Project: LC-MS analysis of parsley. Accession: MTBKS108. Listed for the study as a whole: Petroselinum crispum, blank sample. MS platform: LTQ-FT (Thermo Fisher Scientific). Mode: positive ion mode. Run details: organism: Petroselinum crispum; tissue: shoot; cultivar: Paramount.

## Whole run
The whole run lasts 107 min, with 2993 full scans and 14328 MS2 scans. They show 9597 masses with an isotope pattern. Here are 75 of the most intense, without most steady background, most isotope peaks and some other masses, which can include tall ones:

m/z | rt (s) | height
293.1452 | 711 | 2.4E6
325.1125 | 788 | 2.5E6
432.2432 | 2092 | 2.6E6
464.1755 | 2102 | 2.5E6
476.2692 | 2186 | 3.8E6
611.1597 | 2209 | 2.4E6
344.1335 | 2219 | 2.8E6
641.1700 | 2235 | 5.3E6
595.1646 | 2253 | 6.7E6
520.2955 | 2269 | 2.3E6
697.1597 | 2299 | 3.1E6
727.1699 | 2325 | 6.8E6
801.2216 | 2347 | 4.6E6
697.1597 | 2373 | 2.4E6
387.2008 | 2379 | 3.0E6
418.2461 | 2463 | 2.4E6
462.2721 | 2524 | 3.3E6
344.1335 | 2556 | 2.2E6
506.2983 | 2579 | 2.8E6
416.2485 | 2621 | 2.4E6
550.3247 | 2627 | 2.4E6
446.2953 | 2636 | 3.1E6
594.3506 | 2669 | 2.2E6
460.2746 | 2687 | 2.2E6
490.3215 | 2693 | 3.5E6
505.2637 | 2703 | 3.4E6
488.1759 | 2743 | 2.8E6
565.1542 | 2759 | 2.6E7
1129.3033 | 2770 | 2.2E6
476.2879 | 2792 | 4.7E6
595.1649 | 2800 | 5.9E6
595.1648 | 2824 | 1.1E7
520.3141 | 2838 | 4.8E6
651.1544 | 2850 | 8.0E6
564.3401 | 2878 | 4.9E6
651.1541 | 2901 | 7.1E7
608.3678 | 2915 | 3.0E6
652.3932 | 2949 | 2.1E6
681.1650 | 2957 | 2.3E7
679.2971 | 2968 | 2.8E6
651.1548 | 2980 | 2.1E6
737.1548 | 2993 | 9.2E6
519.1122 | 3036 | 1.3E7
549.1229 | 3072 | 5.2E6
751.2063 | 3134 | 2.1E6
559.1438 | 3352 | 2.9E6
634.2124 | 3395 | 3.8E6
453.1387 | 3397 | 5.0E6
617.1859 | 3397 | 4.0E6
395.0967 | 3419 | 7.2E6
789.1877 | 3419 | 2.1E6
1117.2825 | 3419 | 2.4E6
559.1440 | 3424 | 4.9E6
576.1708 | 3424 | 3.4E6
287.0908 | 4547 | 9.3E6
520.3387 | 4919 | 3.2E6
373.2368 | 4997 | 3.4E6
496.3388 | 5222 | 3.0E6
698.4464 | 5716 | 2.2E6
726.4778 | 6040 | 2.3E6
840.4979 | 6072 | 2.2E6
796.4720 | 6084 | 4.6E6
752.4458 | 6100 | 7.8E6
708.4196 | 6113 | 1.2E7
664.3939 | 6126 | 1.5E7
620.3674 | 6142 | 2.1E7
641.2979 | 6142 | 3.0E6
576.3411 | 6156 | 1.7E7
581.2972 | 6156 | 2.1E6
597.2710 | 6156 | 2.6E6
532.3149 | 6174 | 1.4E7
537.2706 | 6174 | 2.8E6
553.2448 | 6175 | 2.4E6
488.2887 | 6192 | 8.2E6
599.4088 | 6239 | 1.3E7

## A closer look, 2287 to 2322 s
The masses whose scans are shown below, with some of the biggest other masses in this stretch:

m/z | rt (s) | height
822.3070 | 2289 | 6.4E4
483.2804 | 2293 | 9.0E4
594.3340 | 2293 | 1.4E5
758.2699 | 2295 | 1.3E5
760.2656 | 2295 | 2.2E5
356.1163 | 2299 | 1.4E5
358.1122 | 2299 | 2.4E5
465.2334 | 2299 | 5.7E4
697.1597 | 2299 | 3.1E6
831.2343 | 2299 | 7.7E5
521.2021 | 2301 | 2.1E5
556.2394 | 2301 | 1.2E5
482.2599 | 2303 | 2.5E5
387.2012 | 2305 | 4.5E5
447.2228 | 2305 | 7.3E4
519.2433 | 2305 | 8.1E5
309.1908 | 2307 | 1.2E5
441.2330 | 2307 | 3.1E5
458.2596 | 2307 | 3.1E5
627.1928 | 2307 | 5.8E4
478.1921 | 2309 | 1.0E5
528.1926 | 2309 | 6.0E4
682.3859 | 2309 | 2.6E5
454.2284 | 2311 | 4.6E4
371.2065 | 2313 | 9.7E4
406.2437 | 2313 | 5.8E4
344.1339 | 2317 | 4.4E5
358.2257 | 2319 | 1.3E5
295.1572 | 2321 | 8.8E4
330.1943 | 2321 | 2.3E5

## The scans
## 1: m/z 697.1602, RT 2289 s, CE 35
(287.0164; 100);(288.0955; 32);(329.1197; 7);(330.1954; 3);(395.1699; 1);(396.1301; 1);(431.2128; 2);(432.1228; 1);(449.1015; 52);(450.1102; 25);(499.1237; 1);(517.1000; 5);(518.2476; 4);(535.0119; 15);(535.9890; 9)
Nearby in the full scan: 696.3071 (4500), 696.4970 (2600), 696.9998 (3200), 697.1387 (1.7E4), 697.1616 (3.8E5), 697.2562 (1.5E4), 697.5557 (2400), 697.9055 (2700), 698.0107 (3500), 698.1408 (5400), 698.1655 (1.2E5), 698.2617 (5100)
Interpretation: Composition C30H33O19+; not identified further. A better scan would help confirm this.

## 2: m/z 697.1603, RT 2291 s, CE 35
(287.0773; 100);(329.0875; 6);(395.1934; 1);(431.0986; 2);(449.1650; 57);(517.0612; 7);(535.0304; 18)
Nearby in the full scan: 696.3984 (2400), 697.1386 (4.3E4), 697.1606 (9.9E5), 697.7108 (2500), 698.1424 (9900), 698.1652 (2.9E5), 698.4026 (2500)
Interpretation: Composition C30H33O19+; not identified further. A better scan would help confirm this.
Chance of each structure for C30H33O19 [M]+: Cyanidin 3-O-(6''-malonyl-3''-glucosyl-glucoside), O=C(O)CC(=O)OCC1OC(Oc2cc3c(O)cc(O)cc3[o+]c2-c2ccc(O)c(O)c2)C(O)C(OC2OC(CO)C(O)C(O)C2O)C1O (0.11) | Cyanidin 3-(6''-malonylglucoside)-5-glucoside, O=C(O)CC(=O)OCC1OC(Oc2cc3c(OC4OC(CO)C(O)C(O)C4O)cc(O)cc3[o+]c2-c2ccc(O)c(O)c2)C(O)C(O)C1O (0.05) | O=C(O)CC(=O)OCC1OC(Oc2cc3c(O)cc(O)cc3[o+]c2-c2ccc(O)c(OC3OC(CO)C(O)C(O)C3O)c2)C(O)C(O)C1O (0.04) | not listed (0.80)
Assigned peaks: 287.0773 C12H15O8+ | 329.0875 C14H17O9+ | 517.0612 C23H17O14+

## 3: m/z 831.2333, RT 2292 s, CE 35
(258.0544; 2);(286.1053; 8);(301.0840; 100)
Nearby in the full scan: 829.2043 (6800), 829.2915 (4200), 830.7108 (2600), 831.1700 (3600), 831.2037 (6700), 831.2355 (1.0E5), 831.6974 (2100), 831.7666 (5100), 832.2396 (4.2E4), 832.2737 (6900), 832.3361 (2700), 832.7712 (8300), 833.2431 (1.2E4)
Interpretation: Tentative composition C39H43O20+. A better scan would help confirm this.

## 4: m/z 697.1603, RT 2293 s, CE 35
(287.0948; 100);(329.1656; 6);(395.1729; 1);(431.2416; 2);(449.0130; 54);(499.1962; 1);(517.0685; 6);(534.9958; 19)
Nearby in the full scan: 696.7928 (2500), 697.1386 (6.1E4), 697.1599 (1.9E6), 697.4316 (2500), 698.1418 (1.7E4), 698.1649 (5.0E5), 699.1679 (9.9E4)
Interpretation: Composition C30H33O19+; not identified further. A better scan would help confirm this.

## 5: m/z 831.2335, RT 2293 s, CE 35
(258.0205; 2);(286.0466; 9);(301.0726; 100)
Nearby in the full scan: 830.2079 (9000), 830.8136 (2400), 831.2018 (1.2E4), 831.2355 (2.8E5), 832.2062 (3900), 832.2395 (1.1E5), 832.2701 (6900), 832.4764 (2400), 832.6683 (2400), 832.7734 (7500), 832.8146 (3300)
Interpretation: Composition C39H43O20+; not identified further. A better scan would help confirm this.

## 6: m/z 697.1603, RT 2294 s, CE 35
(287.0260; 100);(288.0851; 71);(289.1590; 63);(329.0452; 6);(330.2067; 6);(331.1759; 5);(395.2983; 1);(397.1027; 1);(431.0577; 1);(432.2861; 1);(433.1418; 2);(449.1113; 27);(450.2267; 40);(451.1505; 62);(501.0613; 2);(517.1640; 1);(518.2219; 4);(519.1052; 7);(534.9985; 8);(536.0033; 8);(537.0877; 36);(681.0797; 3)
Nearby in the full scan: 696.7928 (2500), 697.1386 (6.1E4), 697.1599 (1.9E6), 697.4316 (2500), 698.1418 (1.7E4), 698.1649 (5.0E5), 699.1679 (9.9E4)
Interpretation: Composition C30H33O19+; not identified further. A better scan would help confirm this.

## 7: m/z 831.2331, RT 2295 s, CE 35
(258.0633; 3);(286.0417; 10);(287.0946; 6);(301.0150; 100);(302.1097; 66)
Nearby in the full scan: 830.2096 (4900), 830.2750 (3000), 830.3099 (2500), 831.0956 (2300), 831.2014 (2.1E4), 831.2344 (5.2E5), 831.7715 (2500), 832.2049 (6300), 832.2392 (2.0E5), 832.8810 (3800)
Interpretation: Tentative composition C39H43O20+. A better scan would help confirm this.

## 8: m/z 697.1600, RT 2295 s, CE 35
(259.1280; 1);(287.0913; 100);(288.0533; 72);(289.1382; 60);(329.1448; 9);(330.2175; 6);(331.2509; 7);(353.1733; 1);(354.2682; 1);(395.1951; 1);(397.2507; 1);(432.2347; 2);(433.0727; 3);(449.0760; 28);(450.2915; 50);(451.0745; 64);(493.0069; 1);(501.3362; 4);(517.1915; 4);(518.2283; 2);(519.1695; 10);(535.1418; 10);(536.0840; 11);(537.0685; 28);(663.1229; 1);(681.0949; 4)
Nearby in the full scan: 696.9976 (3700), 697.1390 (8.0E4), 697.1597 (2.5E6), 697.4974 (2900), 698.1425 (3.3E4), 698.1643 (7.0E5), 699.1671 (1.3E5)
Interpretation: Composition C30H33O19+; not identified further. A better scan would help confirm this.

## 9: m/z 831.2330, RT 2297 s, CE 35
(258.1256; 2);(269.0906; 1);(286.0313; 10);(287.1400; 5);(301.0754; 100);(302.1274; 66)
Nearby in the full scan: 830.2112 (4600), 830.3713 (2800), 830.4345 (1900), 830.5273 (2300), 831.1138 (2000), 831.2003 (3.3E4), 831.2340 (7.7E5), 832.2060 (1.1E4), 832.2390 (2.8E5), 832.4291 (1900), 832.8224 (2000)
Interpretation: Tentative composition C39H43O20+.
Chance of each structure for C39H43O20 [M]+: Alatanin 2, COc1cc(-c2[o+]c3cc(O)cc(O)c3cc2OC2OC(COC3OC(CO)C(O)C(O)C3O)C(OC(=O)C=Cc3cc(OC)c(O)c(OC)c3)C(O)C2O)ccc1O (0.22) | not listed (0.78)
Assigned peaks: 301.0754 C9H17O11+

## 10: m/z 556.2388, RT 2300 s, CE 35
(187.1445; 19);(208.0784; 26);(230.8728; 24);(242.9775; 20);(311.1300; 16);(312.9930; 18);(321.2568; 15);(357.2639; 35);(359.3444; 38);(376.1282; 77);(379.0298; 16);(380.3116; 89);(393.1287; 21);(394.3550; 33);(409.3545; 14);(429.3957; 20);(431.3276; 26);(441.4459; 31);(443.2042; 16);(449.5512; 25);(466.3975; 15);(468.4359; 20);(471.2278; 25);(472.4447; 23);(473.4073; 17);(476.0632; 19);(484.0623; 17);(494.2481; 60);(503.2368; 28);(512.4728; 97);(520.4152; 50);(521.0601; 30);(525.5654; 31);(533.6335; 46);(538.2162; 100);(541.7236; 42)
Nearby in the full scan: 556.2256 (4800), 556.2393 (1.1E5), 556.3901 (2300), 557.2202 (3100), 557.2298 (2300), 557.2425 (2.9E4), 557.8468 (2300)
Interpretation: Tentative composition C26H38NO12+. A better scan would help confirm this. Much of the strong signal is not assigned to this ion.

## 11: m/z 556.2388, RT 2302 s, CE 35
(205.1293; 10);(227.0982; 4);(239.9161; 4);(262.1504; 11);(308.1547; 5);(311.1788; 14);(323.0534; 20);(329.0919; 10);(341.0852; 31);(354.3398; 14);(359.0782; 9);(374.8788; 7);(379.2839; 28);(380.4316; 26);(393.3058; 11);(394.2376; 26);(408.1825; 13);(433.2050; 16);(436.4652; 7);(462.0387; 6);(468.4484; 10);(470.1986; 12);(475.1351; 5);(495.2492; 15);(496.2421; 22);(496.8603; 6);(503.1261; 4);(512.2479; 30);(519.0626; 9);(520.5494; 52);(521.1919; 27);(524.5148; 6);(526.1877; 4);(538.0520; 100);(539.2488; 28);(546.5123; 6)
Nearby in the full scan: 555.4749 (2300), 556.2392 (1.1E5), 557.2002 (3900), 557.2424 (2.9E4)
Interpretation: Tentative composition C26H38NO12+. A better scan would help confirm this. Much of the strong signal is not assigned to this ion.

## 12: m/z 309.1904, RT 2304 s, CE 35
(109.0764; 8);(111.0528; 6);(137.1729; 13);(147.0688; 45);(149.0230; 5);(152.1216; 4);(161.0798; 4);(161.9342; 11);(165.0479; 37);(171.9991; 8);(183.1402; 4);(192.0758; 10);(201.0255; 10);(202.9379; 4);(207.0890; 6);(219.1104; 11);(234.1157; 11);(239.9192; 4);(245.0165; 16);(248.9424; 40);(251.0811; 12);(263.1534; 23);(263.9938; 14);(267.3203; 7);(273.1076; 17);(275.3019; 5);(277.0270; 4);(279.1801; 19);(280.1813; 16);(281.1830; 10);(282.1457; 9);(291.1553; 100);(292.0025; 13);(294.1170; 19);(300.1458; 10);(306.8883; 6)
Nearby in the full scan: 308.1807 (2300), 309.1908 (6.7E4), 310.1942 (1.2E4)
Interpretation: Neutral losses: CH2O to 279.1801.

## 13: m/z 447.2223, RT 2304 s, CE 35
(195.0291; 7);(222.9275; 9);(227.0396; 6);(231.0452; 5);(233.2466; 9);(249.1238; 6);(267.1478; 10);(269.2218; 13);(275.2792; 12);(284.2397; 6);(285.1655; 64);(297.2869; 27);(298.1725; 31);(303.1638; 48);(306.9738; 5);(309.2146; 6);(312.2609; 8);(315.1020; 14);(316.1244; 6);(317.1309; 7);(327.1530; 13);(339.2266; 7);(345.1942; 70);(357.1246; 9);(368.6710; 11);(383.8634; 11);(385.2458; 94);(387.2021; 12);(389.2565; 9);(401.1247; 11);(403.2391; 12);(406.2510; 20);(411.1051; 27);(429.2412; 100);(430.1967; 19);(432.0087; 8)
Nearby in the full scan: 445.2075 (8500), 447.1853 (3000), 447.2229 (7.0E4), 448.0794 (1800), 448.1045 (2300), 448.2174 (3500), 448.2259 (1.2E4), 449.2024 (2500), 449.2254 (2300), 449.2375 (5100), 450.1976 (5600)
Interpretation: Neutral losses: NH3 to 430.1967, C2H4O2 to 387.2021.

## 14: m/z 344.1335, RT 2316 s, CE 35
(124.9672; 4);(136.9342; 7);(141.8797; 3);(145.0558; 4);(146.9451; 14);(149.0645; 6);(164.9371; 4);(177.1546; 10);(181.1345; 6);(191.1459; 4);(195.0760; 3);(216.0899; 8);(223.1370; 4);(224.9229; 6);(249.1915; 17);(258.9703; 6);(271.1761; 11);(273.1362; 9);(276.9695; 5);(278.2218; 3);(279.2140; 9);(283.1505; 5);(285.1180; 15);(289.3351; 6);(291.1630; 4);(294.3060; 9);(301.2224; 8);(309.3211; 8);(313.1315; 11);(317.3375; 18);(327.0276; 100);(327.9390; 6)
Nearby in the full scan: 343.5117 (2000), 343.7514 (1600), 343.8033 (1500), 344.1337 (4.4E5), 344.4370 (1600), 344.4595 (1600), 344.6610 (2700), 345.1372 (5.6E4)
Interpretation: Composition C15H22NO8+; not identified further. A better scan would help confirm this. Much of the strong signal is not assigned to this ion.

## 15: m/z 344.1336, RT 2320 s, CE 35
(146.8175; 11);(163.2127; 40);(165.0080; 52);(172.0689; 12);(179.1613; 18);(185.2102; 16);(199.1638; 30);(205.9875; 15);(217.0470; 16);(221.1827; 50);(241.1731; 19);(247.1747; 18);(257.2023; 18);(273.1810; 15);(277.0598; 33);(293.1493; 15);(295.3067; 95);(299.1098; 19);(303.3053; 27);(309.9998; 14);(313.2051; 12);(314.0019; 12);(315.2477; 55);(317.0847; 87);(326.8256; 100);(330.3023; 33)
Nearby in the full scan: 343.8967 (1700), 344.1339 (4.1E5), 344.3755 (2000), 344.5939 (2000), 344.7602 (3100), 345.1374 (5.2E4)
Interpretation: Composition C15H22NO8+; not identified further. A better scan would help confirm this. Much of the strong signal is not assigned to this ion.

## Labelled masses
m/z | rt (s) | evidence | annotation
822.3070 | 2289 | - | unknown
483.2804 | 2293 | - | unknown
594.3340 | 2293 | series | probably a PEG-type polymer or detergent, in a series with steps of C2H4O
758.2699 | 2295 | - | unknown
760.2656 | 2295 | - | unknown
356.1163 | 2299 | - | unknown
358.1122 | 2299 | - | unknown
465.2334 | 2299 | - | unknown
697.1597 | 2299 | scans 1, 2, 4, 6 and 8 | probably C30H33O19+
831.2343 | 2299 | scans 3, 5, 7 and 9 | tentatively C39H43O20+
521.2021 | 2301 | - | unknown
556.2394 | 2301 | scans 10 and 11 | tentatively C26H38NO12+ (the spectrum may be mixed)
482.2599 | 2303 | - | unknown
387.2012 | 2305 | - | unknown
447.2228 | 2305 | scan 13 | unknown
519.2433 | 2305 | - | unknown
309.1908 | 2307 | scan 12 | unknown
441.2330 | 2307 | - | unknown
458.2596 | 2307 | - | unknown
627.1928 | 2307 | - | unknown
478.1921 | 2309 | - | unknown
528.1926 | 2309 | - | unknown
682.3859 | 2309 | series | probably a PEG-type polymer or detergent, in a series with steps of C2H4O
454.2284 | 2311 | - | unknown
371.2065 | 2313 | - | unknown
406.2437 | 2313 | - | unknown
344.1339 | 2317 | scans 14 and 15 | probably C15H22NO8+ (the spectrum may be mixed)
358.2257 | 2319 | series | probably a PEG-type polymer or detergent, in a series with steps of C2H4O
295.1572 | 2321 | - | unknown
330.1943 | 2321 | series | probably a PEG-type polymer or detergent, in a series with steps of C2H4O